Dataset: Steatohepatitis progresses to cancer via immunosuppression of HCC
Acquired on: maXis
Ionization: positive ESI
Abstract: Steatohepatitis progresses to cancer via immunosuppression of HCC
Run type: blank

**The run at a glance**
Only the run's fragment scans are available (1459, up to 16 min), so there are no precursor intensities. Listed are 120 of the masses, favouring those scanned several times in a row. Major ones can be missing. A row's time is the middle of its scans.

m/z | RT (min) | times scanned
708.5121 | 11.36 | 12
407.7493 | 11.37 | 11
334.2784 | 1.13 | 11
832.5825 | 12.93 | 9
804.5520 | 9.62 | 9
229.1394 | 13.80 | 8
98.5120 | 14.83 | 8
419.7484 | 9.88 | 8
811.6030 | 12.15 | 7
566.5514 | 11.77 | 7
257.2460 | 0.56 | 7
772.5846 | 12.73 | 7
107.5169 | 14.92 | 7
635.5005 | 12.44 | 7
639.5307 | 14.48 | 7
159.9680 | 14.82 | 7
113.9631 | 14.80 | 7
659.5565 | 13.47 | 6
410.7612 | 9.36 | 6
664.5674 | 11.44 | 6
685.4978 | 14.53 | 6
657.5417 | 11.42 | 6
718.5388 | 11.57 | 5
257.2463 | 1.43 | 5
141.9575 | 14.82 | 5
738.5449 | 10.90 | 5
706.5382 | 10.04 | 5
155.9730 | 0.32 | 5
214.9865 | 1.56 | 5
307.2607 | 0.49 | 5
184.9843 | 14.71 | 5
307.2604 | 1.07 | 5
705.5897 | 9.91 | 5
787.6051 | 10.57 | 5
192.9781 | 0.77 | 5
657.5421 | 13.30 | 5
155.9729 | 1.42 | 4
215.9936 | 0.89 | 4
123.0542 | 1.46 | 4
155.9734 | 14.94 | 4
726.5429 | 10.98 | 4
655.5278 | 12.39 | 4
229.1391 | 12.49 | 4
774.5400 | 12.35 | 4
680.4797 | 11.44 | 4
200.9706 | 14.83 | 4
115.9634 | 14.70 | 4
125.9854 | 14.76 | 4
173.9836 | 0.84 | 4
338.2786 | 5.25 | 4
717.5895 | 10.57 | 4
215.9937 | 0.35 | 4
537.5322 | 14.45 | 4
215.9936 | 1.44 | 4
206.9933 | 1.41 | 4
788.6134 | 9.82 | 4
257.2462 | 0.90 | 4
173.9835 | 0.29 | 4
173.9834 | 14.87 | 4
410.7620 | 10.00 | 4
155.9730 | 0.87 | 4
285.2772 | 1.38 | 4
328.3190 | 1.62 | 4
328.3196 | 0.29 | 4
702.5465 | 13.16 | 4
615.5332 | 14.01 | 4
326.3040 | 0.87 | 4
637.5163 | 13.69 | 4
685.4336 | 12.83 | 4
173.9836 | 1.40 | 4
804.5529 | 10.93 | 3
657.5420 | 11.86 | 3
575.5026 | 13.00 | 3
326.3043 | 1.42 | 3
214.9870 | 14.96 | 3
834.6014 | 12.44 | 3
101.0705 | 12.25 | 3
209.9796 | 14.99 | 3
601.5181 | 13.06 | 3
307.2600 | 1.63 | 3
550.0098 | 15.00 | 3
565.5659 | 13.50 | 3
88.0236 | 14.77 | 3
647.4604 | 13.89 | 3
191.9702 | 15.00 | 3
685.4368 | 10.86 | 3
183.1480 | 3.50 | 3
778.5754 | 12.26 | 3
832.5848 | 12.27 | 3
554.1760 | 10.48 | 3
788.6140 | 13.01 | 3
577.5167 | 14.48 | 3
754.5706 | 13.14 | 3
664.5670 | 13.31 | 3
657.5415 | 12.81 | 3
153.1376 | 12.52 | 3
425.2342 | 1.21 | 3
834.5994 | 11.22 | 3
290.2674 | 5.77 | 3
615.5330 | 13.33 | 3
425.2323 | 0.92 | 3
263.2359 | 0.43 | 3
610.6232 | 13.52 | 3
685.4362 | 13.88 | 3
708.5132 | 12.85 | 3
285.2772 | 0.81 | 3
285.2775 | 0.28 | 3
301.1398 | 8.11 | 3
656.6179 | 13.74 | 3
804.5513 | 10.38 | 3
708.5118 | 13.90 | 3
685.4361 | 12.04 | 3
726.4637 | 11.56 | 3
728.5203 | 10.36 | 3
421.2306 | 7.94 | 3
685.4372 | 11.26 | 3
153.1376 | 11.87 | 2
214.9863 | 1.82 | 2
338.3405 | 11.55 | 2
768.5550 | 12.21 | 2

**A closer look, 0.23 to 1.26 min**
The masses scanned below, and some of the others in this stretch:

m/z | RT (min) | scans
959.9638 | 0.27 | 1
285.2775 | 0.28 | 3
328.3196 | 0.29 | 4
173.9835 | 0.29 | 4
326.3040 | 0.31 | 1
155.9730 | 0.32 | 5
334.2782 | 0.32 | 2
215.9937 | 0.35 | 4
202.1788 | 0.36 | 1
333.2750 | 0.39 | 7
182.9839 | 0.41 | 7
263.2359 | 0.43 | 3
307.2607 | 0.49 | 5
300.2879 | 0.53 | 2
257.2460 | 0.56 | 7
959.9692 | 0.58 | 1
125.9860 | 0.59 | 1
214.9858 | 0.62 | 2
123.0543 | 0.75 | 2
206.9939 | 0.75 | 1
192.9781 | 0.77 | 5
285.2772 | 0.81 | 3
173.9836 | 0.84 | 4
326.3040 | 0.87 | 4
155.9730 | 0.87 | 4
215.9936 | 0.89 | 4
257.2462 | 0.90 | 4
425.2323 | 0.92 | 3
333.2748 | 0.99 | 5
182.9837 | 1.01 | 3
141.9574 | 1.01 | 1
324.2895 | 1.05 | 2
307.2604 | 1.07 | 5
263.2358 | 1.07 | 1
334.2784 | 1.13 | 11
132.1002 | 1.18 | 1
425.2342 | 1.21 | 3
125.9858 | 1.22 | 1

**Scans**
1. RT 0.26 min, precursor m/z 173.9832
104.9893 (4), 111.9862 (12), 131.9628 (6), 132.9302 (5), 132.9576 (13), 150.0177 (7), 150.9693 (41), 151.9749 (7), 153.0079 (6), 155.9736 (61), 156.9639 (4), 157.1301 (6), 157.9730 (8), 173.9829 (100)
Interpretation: Reads as inorganic or metal-containing ion.

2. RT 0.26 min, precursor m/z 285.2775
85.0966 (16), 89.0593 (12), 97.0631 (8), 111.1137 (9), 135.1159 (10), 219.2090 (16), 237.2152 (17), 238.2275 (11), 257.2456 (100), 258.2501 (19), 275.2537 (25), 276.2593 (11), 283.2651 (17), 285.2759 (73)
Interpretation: Likely ethyl hexadecanoate, CCCCCCCCCCCCCCCC(=O)OCC or a close isomer (C18H36O2, [M+H]+). Likely class: Fatty Acyls.
Assigned peaks:
- 97.0631 C6H9O+
- 135.1159 C10H15+
- 219.2090 C16H27+
- 257.2456 C16H33O2+ loss of C2H4
- 285.2759 C18H37O2+ precursor
Candidates for C18H36O2 [M+H]+, with the chance of each:
- 0.34 ethyl hexadecanoate, CCCCCCCCCCCCCCCC(=O)OCC
- 0.10 stearic acid, CCCCCCCCCCCCCCCCCC(=O)O
- 0.56 not listed

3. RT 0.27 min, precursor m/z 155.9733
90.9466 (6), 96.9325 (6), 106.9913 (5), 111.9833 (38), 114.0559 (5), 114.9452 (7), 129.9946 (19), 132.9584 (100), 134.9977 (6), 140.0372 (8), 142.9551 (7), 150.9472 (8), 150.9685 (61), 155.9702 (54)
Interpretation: Reads as inorganic or metal-containing ion.

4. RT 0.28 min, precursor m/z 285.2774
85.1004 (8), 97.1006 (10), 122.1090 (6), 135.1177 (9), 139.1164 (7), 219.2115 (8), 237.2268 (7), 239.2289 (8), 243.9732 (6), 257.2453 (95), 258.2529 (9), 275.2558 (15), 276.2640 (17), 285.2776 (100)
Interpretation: Likely ethyl hexadecanoate, CCCCCCCCCCCCCCCC(=O)OCC or a close isomer (C18H36O2, [M+H]+). Likely class: Fatty Acyls.
Assigned peaks:
- 85.1004 C6H13+
- 97.1006 C7H13+
- 135.1177 C10H15+
- 219.2115 C16H27+
- 257.2453 C16H33O2+ loss of C2H4
- 285.2776 C18H37O2+ precursor
Candidates for C18H36O2 [M+H]+, with the chance of each:
- 0.34 ethyl hexadecanoate, CCCCCCCCCCCCCCCC(=O)OCC
- 0.08 stearic acid, CCCCCCCCCCCCCCCCCC(=O)O
- 0.58 not listed

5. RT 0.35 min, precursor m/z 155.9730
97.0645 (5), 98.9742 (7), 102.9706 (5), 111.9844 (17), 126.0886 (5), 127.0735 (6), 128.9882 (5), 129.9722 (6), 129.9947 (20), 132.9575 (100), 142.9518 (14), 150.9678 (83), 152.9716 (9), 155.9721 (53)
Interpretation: Reads as inorganic or metal-containing ion.

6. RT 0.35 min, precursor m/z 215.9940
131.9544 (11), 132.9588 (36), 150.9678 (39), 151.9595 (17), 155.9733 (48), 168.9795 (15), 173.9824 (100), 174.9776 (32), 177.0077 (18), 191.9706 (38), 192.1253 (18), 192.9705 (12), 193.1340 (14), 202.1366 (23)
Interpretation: Reads as inorganic or metal-containing ion. A better scan would help confirm this.

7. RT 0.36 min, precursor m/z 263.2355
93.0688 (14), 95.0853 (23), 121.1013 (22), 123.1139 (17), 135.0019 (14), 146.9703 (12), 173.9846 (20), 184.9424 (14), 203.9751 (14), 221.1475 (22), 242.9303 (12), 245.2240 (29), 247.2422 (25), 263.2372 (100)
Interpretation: Neutral losses: H2O to 245.2240. By mass alone: 121.1013 C9H13+.

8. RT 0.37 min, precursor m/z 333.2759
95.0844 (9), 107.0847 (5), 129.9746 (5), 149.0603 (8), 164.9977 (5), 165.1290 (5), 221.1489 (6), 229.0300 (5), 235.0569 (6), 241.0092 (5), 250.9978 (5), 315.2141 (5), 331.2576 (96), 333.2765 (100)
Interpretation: Best ion formula, uncertain: C22H37O2+. A better scan would help confirm this.

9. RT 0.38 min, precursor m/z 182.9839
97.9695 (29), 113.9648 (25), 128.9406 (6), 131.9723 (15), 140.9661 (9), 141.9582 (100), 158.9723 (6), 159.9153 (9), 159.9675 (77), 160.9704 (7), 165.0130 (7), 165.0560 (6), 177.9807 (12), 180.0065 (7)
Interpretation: Reads as inorganic or metal-containing ion.

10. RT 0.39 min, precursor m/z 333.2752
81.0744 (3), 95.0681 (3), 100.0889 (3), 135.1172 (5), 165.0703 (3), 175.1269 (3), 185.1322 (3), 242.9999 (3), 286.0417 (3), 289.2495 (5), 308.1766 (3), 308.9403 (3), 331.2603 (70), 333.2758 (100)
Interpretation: Best ion formula, uncertain: C22H37O2+. A better scan would help confirm this.

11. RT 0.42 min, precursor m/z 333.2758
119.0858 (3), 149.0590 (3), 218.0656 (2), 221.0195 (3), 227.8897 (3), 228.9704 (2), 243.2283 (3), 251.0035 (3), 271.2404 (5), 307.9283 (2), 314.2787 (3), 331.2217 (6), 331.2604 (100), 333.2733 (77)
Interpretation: Ranked ion formulas (unconfirmed): C22H37O2+, score 0.17.

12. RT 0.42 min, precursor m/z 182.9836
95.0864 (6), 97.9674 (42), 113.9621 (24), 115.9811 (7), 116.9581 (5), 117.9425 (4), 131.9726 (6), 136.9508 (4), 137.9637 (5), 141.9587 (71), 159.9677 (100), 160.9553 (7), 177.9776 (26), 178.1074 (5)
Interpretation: Reads as inorganic or metal-containing ion.

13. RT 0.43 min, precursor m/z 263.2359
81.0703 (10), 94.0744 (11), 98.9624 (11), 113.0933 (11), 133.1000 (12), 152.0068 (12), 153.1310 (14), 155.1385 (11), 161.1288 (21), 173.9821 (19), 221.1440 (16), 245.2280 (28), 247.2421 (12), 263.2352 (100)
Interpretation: Best ion formula, uncertain: C18H31O+.

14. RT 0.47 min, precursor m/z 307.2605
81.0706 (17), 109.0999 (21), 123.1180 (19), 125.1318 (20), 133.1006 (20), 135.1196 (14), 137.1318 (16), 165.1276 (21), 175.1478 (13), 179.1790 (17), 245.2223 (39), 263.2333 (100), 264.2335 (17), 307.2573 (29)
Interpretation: Best ion formula, uncertain: C20H35O2+.
Assigned peaks:
- 81.0706 C6H9+
- 109.0999 C8H13+
- 123.1180 C9H15+
- 125.1318 C9H17+
- 133.1006 C10H13+
- 137.1318 C10H17+
- 165.1276 C11H17O+
- 175.1478 C13H19+
- 179.1790 C13H23+

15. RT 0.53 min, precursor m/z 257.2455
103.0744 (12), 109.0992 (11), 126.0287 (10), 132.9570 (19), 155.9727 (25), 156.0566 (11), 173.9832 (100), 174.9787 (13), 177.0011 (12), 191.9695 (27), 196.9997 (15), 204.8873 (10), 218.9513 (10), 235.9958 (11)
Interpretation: Not annotated.

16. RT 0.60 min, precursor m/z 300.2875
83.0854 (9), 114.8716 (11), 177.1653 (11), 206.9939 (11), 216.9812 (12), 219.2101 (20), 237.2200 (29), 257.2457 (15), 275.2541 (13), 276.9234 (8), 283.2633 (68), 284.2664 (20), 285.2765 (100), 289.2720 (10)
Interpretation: Best ion formula, uncertain: C18H38NO2+.

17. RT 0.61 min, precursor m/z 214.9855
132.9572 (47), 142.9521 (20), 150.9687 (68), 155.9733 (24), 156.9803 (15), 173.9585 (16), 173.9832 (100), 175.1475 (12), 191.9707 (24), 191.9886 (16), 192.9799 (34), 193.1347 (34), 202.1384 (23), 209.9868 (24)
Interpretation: Reads as inorganic or metal-containing ion.

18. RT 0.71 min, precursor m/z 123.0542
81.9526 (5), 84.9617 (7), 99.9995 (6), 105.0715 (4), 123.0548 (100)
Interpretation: Best ion formula, uncertain: C6H7N2O+. A better scan would help confirm this.

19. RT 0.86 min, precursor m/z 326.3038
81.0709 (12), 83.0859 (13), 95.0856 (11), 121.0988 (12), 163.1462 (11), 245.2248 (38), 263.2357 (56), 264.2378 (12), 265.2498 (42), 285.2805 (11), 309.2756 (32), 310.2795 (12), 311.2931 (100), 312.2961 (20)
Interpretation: Ion formula C20H40NO2+; adduct and structure open.
Assigned peaks:
- 81.0709 C6H9+
- 83.0859 C6H11+
- 95.0856 C7H11+
- 163.1462 C12H19+
- 245.2248 C18H29+
- 263.2357 C18H31O+
- 265.2498 C18H33O+ loss of C2H7NO
- 285.2805 C18H37O2+ loss of C2H3N
- 309.2756 C20H37O2+ loss of NH3

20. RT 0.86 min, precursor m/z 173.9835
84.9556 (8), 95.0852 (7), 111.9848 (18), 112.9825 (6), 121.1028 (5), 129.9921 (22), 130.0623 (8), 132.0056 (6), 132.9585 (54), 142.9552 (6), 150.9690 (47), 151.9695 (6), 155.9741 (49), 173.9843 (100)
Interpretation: Reads as inorganic or metal-containing ion.

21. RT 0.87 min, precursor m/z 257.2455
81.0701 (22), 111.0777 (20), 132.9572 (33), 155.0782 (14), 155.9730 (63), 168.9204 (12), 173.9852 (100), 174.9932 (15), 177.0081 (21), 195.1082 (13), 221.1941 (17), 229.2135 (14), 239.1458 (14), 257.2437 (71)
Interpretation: Neutral losses: C2H4 to 229.2135.

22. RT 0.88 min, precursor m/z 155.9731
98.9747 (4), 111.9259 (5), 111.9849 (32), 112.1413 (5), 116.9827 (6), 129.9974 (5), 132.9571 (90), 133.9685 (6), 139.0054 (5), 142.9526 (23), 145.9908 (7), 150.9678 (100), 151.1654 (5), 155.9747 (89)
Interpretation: Reads as inorganic or metal-containing ion.

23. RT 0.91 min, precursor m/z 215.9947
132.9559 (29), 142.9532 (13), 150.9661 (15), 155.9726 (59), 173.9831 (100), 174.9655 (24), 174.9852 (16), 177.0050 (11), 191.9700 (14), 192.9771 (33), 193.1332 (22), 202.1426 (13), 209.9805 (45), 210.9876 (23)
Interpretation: Reads as inorganic or metal-containing ion.

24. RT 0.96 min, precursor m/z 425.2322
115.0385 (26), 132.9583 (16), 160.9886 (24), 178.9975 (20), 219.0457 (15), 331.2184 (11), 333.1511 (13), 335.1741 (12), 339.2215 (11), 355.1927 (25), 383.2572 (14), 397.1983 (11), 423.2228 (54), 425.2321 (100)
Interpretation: Neutral losses: C2H4 to 397.1983.

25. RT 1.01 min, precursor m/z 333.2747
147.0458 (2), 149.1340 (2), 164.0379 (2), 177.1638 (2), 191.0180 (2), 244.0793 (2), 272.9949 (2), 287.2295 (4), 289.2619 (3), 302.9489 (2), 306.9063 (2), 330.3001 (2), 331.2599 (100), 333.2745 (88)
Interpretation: Ion formula C20H38NaO2+; adduct and structure open. This ion alone may not settle the call.

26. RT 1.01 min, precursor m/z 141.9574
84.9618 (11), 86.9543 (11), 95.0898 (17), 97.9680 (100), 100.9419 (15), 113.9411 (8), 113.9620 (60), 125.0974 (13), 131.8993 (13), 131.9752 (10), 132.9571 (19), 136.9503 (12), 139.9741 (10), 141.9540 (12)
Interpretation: Reads as inorganic or metal-containing ion.

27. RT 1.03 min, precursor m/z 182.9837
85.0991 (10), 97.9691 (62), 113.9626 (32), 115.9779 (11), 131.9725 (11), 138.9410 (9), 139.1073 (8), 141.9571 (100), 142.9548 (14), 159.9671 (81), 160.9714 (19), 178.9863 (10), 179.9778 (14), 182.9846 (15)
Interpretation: Reads as inorganic or metal-containing ion.

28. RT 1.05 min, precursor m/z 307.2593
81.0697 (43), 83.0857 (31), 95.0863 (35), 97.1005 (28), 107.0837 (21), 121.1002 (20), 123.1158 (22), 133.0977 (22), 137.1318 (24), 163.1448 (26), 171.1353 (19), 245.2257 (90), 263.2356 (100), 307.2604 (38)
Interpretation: Best ion formula, uncertain: C18H36NaO2+. This ion alone may not settle the call.
Assigned peaks:
- 81.0697 C6H9+
- 83.0857 C6H11+
- 95.0863 C7H11+
- 97.1005 C7H13+
- 137.1318 C10H17+
- 307.2604 C18H36NaO2+ precursor

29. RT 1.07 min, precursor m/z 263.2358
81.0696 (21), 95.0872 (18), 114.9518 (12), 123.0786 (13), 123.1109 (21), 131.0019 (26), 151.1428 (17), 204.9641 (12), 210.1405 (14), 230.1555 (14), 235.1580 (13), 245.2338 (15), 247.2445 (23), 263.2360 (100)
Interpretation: Not annotated.

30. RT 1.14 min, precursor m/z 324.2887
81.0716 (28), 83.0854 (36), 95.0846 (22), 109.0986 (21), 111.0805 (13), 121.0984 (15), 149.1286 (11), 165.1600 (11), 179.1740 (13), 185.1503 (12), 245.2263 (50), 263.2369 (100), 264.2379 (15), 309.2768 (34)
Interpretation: Best ion formula, uncertain: C20H38NO2+. This ion alone may not settle the call.
Assigned peaks:
- 83.0854 C6H11+
- 95.0846 C7H11+
- 111.0805 C7H11O+
- 245.2263 C18H29+
- 263.2369 C18H31O+ loss of C2H7NO

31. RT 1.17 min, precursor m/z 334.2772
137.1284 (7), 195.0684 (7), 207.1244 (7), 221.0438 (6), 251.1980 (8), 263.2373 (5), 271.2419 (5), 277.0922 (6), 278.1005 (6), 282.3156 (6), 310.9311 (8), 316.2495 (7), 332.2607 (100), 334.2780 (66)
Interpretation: Ranked ion formulas (unconfirmed): C21H36NO2+, score 0.32.

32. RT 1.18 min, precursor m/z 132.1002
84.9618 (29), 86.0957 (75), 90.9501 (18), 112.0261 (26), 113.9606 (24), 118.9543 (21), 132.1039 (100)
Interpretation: Neutral losses: CH2O2 to 86.0957. By mass alone: 86.0957 C5H12N+.

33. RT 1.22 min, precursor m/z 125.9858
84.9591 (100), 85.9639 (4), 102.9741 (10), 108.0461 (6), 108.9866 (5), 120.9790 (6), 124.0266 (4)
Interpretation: Likely calcium adduct ion: CaC3H4NO2+.

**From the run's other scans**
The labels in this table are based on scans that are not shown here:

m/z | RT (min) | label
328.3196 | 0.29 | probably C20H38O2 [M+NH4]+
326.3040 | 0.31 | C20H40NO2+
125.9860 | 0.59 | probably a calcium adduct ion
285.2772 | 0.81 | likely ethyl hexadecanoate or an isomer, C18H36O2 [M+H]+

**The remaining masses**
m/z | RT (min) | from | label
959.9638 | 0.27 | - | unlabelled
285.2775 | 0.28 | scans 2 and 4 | likely ethyl hexadecanoate or an isomer, C18H36O2 [M+H]+
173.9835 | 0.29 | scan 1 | probably an inorganic or metal-containing ion
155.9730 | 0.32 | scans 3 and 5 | probably an inorganic or metal-containing ion
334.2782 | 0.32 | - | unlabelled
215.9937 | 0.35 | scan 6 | probably an inorganic or metal-containing ion
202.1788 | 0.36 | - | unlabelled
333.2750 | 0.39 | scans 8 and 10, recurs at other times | tentatively C22H37O2+ (perhaps background, or a peak's tail)
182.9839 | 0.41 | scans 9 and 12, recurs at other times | probably an inorganic or metal-containing ion (perhaps background, or a peak's tail)
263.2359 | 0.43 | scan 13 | tentatively C18H31O+
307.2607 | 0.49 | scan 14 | tentatively C20H35O2+
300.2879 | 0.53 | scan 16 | tentatively C18H38NO2+
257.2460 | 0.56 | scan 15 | unlabelled
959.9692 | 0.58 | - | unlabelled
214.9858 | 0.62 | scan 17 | probably an inorganic or metal-containing ion
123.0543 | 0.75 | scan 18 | tentatively C6H7N2O+
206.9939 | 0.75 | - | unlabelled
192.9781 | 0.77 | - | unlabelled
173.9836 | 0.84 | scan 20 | probably an inorganic or metal-containing ion
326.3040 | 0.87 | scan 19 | C20H40NO2+
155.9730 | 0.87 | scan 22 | probably an inorganic or metal-containing ion
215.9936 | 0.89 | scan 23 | probably an inorganic or metal-containing ion
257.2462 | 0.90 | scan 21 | unlabelled
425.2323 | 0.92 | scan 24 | unlabelled
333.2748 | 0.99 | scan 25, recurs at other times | probably C20H38NaO2+ (perhaps background, or a peak's tail)
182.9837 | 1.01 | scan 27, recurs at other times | probably an inorganic or metal-containing ion (perhaps background, or a peak's tail)
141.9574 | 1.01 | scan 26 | probably an inorganic or metal-containing ion
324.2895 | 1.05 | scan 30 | tentatively C20H38NO2+
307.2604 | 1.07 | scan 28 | tentatively C18H36NaO2+
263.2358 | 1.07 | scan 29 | unlabelled
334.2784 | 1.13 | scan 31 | unlabelled
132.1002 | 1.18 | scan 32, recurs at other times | unlabelled (perhaps background, or a peak's tail)
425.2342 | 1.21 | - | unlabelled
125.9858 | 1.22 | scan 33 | probably a calcium adduct ion